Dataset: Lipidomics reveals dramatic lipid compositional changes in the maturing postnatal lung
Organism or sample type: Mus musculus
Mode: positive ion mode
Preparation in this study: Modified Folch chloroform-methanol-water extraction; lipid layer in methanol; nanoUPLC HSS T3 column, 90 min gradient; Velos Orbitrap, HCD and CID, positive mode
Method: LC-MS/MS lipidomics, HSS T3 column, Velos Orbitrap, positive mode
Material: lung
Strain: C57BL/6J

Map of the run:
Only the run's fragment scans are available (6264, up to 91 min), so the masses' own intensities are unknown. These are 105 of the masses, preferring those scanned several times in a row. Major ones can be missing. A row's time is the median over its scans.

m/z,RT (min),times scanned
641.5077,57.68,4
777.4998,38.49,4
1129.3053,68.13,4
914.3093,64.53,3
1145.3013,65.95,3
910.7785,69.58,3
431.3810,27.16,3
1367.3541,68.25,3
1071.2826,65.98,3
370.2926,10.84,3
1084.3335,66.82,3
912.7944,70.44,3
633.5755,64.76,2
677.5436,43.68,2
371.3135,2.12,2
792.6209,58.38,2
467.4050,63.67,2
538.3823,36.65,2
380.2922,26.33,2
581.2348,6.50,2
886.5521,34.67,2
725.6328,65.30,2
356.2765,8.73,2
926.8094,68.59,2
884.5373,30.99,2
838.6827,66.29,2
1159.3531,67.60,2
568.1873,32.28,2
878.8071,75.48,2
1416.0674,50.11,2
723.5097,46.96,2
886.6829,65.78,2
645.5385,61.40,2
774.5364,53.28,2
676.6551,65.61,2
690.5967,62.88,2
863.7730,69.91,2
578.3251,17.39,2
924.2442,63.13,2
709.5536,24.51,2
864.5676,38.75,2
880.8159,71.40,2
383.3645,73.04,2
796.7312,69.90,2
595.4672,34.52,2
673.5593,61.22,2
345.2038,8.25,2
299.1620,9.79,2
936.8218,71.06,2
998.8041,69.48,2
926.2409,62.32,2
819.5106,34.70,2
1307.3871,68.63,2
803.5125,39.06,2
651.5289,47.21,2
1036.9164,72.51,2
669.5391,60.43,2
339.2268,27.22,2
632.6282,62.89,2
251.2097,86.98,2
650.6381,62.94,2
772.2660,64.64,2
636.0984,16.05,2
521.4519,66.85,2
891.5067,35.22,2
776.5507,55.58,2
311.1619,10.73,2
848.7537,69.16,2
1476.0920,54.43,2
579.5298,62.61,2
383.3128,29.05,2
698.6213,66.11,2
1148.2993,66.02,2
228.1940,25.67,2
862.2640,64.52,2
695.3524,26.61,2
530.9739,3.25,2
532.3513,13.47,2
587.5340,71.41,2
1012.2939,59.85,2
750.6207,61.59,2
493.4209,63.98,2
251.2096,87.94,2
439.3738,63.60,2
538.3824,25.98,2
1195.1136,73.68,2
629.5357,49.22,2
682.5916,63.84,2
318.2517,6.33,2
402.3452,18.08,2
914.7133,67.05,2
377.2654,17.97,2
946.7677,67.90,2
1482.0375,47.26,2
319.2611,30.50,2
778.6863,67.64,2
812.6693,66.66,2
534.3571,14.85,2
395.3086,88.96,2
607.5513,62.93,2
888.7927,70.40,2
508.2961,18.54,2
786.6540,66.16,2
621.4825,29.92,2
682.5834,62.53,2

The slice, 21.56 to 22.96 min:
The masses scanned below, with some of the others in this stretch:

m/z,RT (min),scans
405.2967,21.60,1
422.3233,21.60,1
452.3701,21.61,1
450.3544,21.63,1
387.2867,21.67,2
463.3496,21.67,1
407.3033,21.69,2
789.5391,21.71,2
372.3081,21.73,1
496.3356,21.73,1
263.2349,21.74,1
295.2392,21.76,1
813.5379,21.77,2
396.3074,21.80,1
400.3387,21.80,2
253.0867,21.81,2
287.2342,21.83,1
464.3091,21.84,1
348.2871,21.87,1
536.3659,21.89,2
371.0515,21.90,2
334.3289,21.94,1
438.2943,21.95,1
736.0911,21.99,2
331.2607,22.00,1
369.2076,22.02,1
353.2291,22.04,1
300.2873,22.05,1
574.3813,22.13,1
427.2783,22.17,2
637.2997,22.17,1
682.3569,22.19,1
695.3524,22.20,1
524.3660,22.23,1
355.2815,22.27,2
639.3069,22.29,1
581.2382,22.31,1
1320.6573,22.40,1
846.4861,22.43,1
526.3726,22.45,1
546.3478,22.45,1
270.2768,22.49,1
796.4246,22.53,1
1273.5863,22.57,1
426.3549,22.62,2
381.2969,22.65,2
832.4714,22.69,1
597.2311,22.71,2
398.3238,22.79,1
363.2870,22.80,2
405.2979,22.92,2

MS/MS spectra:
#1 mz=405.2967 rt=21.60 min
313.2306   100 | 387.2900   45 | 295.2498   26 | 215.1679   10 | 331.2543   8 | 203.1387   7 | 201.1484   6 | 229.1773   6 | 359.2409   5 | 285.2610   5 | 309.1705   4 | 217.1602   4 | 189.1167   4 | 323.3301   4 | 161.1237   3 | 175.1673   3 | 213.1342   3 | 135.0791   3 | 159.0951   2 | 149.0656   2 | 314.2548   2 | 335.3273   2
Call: Ion formula C25H41O4+; adduct and structure open. A better scan would help confirm this. Some main peaks are unassigned, so the spectrum may be mixed.

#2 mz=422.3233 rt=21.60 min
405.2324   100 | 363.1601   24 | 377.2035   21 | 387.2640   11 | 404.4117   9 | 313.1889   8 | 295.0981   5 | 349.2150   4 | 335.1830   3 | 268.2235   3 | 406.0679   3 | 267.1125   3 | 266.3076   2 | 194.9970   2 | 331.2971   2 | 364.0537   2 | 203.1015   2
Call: Ion formula probably C25H44NO4+. A better scan would help confirm this. Some main peaks are unassigned, so the spectrum may be mixed.

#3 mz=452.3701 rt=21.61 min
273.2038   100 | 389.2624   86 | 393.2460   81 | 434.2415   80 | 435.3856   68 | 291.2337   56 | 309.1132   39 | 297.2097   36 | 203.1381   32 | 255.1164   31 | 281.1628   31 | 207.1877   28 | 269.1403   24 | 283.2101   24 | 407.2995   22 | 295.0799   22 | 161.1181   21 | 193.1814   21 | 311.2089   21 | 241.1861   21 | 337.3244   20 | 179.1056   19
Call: Ion formula probably C27H50NO4+.

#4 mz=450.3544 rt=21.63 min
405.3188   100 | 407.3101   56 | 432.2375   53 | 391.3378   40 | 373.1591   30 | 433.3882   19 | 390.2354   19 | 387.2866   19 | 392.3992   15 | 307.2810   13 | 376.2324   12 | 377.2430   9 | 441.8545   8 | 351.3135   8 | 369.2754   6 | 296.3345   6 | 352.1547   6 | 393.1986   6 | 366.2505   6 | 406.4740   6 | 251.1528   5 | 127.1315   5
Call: Ion formula probably C27H48NO4+. A better scan would help confirm this. Some main peaks are unassigned, so the spectrum may be mixed.

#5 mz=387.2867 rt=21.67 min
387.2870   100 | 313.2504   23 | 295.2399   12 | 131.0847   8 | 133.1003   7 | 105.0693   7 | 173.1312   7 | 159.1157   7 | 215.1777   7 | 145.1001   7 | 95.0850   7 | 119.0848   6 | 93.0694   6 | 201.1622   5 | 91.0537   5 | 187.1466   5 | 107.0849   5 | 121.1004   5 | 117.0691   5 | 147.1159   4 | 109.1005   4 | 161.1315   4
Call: Ion formula C25H39O3+; adduct and structure open.
Annotated peaks: 91.0537: C7H7+; 93.0694: C7H9+; 95.0850: C7H11+; 105.0693: C8H9+; 107.0849: C8H11+; 109.1005: C8H13+; 117.0691: C9H9+; 119.0848: C9H11+; 121.1004: C9H13+; 131.0847: C10H11+; 133.1003: C10H13+; 145.1001: C11H13+; 147.1159: C11H15+; 159.1157: C12H15+; 161.1315: C12H17+; 173.1312: C13H17+; 187.1466: C14H19+; 201.1622: C15H21+ loss of C10H18O3; 215.1777: C16H23+ loss of C9H16O3; 295.2399: C22H31+ loss of C3H8O3; 313.2504: C22H33O+ loss of C3H6O2; 387.2870: precursor

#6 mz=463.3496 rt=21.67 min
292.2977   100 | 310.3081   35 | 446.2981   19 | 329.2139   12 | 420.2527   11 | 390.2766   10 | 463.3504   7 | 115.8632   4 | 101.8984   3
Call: Formula candidates: C27H47N2O4+, score 0.27. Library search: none.

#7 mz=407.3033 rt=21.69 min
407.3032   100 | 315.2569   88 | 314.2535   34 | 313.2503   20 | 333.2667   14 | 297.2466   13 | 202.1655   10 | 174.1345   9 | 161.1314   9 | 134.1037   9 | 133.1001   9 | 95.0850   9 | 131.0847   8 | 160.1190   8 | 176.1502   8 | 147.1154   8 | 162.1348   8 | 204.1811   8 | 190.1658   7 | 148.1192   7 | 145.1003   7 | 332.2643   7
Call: Low-mass fragments fit 161.1314 C12H17+, 147.1154 C11H15+, 145.1003 C11H13+, 133.1001 C10H13+, 131.0847 C10H11+, 95.0850 C7H11+. No confident formula. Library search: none.

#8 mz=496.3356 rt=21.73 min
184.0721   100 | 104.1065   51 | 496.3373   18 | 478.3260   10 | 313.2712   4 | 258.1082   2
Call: Fragments are those of a lysophosphatidylcholine. Mass fits LPC 16:0, C24H50NO7P, as [M+H]+.
Annotated peaks: 104.1065: C5H14NO+; 184.0721: C5H15NO4P+; 478.3260: C24H49NO6P+ loss of H2O; 496.3373: precursor

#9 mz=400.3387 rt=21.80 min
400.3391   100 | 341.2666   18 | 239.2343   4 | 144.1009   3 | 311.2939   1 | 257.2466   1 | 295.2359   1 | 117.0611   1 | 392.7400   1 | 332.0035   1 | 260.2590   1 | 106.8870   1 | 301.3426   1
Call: Ion formula C23H46NO4+; adduct and structure open. Likely class: Fatty Acyls.
Annotated peaks: 144.1009: C7H14NO2+; 257.2466: C16H33O2+ loss of C7H13NO2; 311.2939: C20H39O2+ loss of C3H7NO2; 341.2666: C20H37O4+ loss of C3H9N; 400.3391: precursor

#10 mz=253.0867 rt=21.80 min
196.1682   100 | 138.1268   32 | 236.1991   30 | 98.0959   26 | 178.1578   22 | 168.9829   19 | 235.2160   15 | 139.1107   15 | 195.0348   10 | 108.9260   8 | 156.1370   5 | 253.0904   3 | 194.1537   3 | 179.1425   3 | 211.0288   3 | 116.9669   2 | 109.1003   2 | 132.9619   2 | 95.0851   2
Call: No confident formula. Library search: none.

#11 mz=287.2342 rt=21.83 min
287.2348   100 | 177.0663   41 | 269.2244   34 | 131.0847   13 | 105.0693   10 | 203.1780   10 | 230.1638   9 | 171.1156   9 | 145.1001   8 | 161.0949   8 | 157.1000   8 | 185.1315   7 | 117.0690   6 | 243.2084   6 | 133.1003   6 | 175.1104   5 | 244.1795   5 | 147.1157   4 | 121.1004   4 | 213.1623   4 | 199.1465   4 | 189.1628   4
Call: Ion formula C20H31O+; adduct and structure open.
Annotated peaks: 105.0693: C8H9+ loss of C12H22O; 117.0690: C9H9+ loss of C11H22O; 121.1004: C9H13+ loss of C11H18O; 131.0847: C10H11+ loss of C10H20O; 133.1003: C10H13+ loss of C10H18O; 145.1001: C11H13+ loss of C9H18O; 147.1157: C11H15+ loss of C9H16O; 157.1000: C12H13+ loss of C8H18O; 161.0949: C11H13O+ loss of C9H18; 171.1156: C13H15+ loss of C7H16O; 175.1104: C12H15O+ loss of C8H16; 185.1315: C14H17+ loss of C6H14O; 189.1628: C14H21+ loss of C6H10O; 199.1465: C15H19+ loss of C5H12O; 203.1780: C15H23+ loss of C5H8O; 213.1623: C16H21+ loss of C4H10O; 243.2084: C18H27+ loss of C2H4O; 269.2244: C20H29+ loss of H2O; 287.2348: precursor

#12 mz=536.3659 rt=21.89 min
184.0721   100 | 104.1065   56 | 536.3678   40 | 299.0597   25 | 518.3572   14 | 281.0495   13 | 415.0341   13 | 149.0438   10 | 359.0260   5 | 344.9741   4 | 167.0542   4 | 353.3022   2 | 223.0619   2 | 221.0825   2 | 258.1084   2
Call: LPC 19:1, C27H54NO7P, [M+H]+; lysophosphatidylcholine by its class-specific fragments.
Annotated peaks: 104.1065: C5H14NO+; 184.0721: C5H15NO4P+; 518.3572: C27H53NO6P+ loss of H2O; 536.3678: precursor

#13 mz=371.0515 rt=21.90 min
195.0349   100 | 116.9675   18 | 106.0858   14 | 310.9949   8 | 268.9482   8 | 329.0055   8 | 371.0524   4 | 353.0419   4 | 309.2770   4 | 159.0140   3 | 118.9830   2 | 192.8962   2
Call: Likely metal adduct ion.

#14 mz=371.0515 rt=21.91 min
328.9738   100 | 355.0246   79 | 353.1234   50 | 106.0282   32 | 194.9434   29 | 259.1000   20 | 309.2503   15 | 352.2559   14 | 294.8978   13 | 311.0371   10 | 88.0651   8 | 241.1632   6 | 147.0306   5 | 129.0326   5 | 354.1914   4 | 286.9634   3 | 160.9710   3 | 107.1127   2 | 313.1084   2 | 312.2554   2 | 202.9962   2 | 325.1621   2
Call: Likely metal adduct ion. A better scan would help confirm this.

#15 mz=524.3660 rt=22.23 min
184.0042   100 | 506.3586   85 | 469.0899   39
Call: Ion formula probably C26H55NO7P+. Another ion of the same compound would help confirm this.

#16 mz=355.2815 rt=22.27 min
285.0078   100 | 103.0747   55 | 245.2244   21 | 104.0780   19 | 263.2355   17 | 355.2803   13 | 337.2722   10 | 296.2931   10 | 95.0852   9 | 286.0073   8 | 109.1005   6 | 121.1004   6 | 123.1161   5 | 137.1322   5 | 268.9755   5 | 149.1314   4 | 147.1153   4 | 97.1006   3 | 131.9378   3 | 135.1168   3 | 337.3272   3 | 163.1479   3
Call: Ion formula probably C21H39O4+.

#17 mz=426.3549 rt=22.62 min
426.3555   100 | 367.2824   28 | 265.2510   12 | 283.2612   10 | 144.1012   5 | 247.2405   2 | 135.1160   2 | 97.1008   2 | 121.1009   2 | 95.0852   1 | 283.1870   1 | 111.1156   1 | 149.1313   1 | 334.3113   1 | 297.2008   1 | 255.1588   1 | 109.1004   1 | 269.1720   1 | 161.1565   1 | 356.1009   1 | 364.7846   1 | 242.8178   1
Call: Ion formula C25H48NO4+; adduct and structure open. Likely class: Fatty Acyls.
Annotated peaks: 95.0852: C7H11+; 97.1008: C7H13+; 121.1009: C9H13+; 135.1160: C10H15+; 144.1012: C7H14NO2+; 247.2405: C18H31+ loss of C7H17NO4; 265.2510: C18H33O+ loss of C7H15NO3; 283.2612: C18H35O2+ loss of C7H13NO2; 367.2824: C22H39O4+ loss of C3H9N; 426.3555: precursor

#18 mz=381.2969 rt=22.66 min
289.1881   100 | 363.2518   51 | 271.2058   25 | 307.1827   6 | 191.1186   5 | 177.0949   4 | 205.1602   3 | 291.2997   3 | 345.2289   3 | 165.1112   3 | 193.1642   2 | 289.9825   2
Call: Ion formula C23H41O4+; adduct and structure open. A better scan would help confirm this. Some main peaks are unassigned, so the spectrum may be mixed.

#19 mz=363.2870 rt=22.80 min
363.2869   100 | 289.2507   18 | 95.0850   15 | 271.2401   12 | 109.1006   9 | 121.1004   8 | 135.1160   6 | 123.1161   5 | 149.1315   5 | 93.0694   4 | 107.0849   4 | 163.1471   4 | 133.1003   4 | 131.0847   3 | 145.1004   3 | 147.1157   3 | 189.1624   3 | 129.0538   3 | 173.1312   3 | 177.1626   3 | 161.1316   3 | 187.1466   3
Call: Ion formula C23H39O3+; adduct and structure open. Likely class: Glycerolipids.
Annotated peaks: 93.0694: C7H9+; 95.0850: C7H11+; 107.0849: C8H11+; 109.1006: C8H13+; 121.1004: C9H13+; 123.1161: C9H15+; 129.0538: C6H9O3+; 131.0847: C10H11+; 133.1003: C10H13+; 135.1160: C10H15+; 145.1004: C11H13+; 147.1157: C11H15+; 149.1315: C11H17+; 161.1316: C12H17+; 163.1471: C12H19+; 173.1312: C13H17+ loss of C10H22O3; 177.1626: C13H21+ loss of C10H18O3; 187.1466: C14H19+ loss of C9H20O3; 189.1624: C14H21+ loss of C9H18O3; 271.2401: C20H31+ loss of C3H8O3; 289.2507: C20H33O+ loss of C3H6O2; 363.2869: precursor

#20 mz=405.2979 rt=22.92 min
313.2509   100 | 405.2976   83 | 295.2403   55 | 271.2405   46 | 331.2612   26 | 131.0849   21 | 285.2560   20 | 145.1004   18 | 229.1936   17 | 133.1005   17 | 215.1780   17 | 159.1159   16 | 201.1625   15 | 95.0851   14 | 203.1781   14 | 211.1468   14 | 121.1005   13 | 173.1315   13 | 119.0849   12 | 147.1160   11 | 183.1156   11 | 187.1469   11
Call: Likely formula C25H40O4 ([M+H]+, ion C25H41O4+).
Annotated peaks: 95.0851: C7H11+; 119.0849: C9H11+; 121.1005: C9H13+; 131.0849: C10H11+; 133.1005: C10H13+; 145.1004: C11H13+; 147.1160: C11H15+; 159.1159: C12H15+; 173.1315: C13H17+; 183.1156: C14H15+; 187.1469: C14H19+; 201.1625: C15H21+; 203.1781: C15H23+; 211.1468: C16H19+; 215.1780: C16H23+ loss of C9H18O4; 229.1936: C17H25+ loss of C8H16O4; 271.2405: C20H31+ loss of C5H10O4; 285.2560: C21H33+ loss of C4H8O4; 295.2403: C22H31+; 313.2509: C22H33O+ loss of C3H8O3; 331.2612: C22H35O2+ loss of C3H6O2; 405.2976: precursor

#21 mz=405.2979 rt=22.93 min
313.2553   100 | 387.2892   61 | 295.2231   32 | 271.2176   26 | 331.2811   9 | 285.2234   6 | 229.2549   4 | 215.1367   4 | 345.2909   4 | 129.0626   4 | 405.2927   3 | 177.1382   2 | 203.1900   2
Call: Ion formula C25H41O4+; adduct and structure open. A better scan would help confirm this.

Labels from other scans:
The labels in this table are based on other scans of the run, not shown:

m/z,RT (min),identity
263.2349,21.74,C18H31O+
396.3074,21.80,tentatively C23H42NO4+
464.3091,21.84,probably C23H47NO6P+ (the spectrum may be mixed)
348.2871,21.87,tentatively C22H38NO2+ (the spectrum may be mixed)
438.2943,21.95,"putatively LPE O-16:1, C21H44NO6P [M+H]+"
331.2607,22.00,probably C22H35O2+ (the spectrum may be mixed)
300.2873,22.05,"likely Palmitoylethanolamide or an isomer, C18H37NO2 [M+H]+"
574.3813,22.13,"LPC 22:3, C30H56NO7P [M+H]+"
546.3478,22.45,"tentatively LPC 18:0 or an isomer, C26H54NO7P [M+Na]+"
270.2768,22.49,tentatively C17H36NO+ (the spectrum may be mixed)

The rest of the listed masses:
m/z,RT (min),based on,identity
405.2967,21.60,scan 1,probably C25H41O4+ (the spectrum may be mixed)
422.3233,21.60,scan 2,tentatively C25H44NO4+ (the spectrum may be mixed)
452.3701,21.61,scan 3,tentatively C27H50NO4+
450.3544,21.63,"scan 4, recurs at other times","tentatively C27H48NO4+ (the spectrum may be mixed) (perhaps background, or a peak's tail)"
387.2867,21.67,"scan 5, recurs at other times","C25H39O3+ (perhaps background, or a peak's tail)"
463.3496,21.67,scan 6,unknown
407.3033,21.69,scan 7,unknown
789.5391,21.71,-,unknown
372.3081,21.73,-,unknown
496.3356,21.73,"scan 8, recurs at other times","LPC 16:0, C24H50NO7P [M+H]+ (perhaps background, or a peak's tail)"
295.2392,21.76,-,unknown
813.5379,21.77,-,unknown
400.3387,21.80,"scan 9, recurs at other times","C23H46NO4+ (perhaps background, or a peak's tail)"
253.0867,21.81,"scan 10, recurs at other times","unknown (perhaps background, or a peak's tail)"
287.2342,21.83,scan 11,C20H31O+
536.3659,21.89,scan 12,"LPC 19:1, C27H54NO7P [M+H]+"
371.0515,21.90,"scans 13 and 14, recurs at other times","probably a metal adduct ion (perhaps background, or a peak's tail)"
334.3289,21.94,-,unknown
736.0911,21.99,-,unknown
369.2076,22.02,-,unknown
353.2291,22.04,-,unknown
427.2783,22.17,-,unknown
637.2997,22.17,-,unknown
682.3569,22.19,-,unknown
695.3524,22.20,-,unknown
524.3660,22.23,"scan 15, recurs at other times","tentatively C26H55NO7P+ (perhaps background, or a peak's tail)"
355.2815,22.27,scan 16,tentatively C21H39O4+
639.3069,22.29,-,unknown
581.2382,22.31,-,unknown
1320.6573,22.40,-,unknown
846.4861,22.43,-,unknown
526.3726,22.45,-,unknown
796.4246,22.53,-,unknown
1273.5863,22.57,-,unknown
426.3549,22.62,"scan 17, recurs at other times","C25H48NO4+ (perhaps background, or a peak's tail)"
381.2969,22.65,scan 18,probably C23H41O4+ (the spectrum may be mixed)
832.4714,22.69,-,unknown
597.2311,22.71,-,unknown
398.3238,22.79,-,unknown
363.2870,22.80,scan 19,C23H39O3+
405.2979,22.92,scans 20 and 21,probably C25H40O4 [M+H]+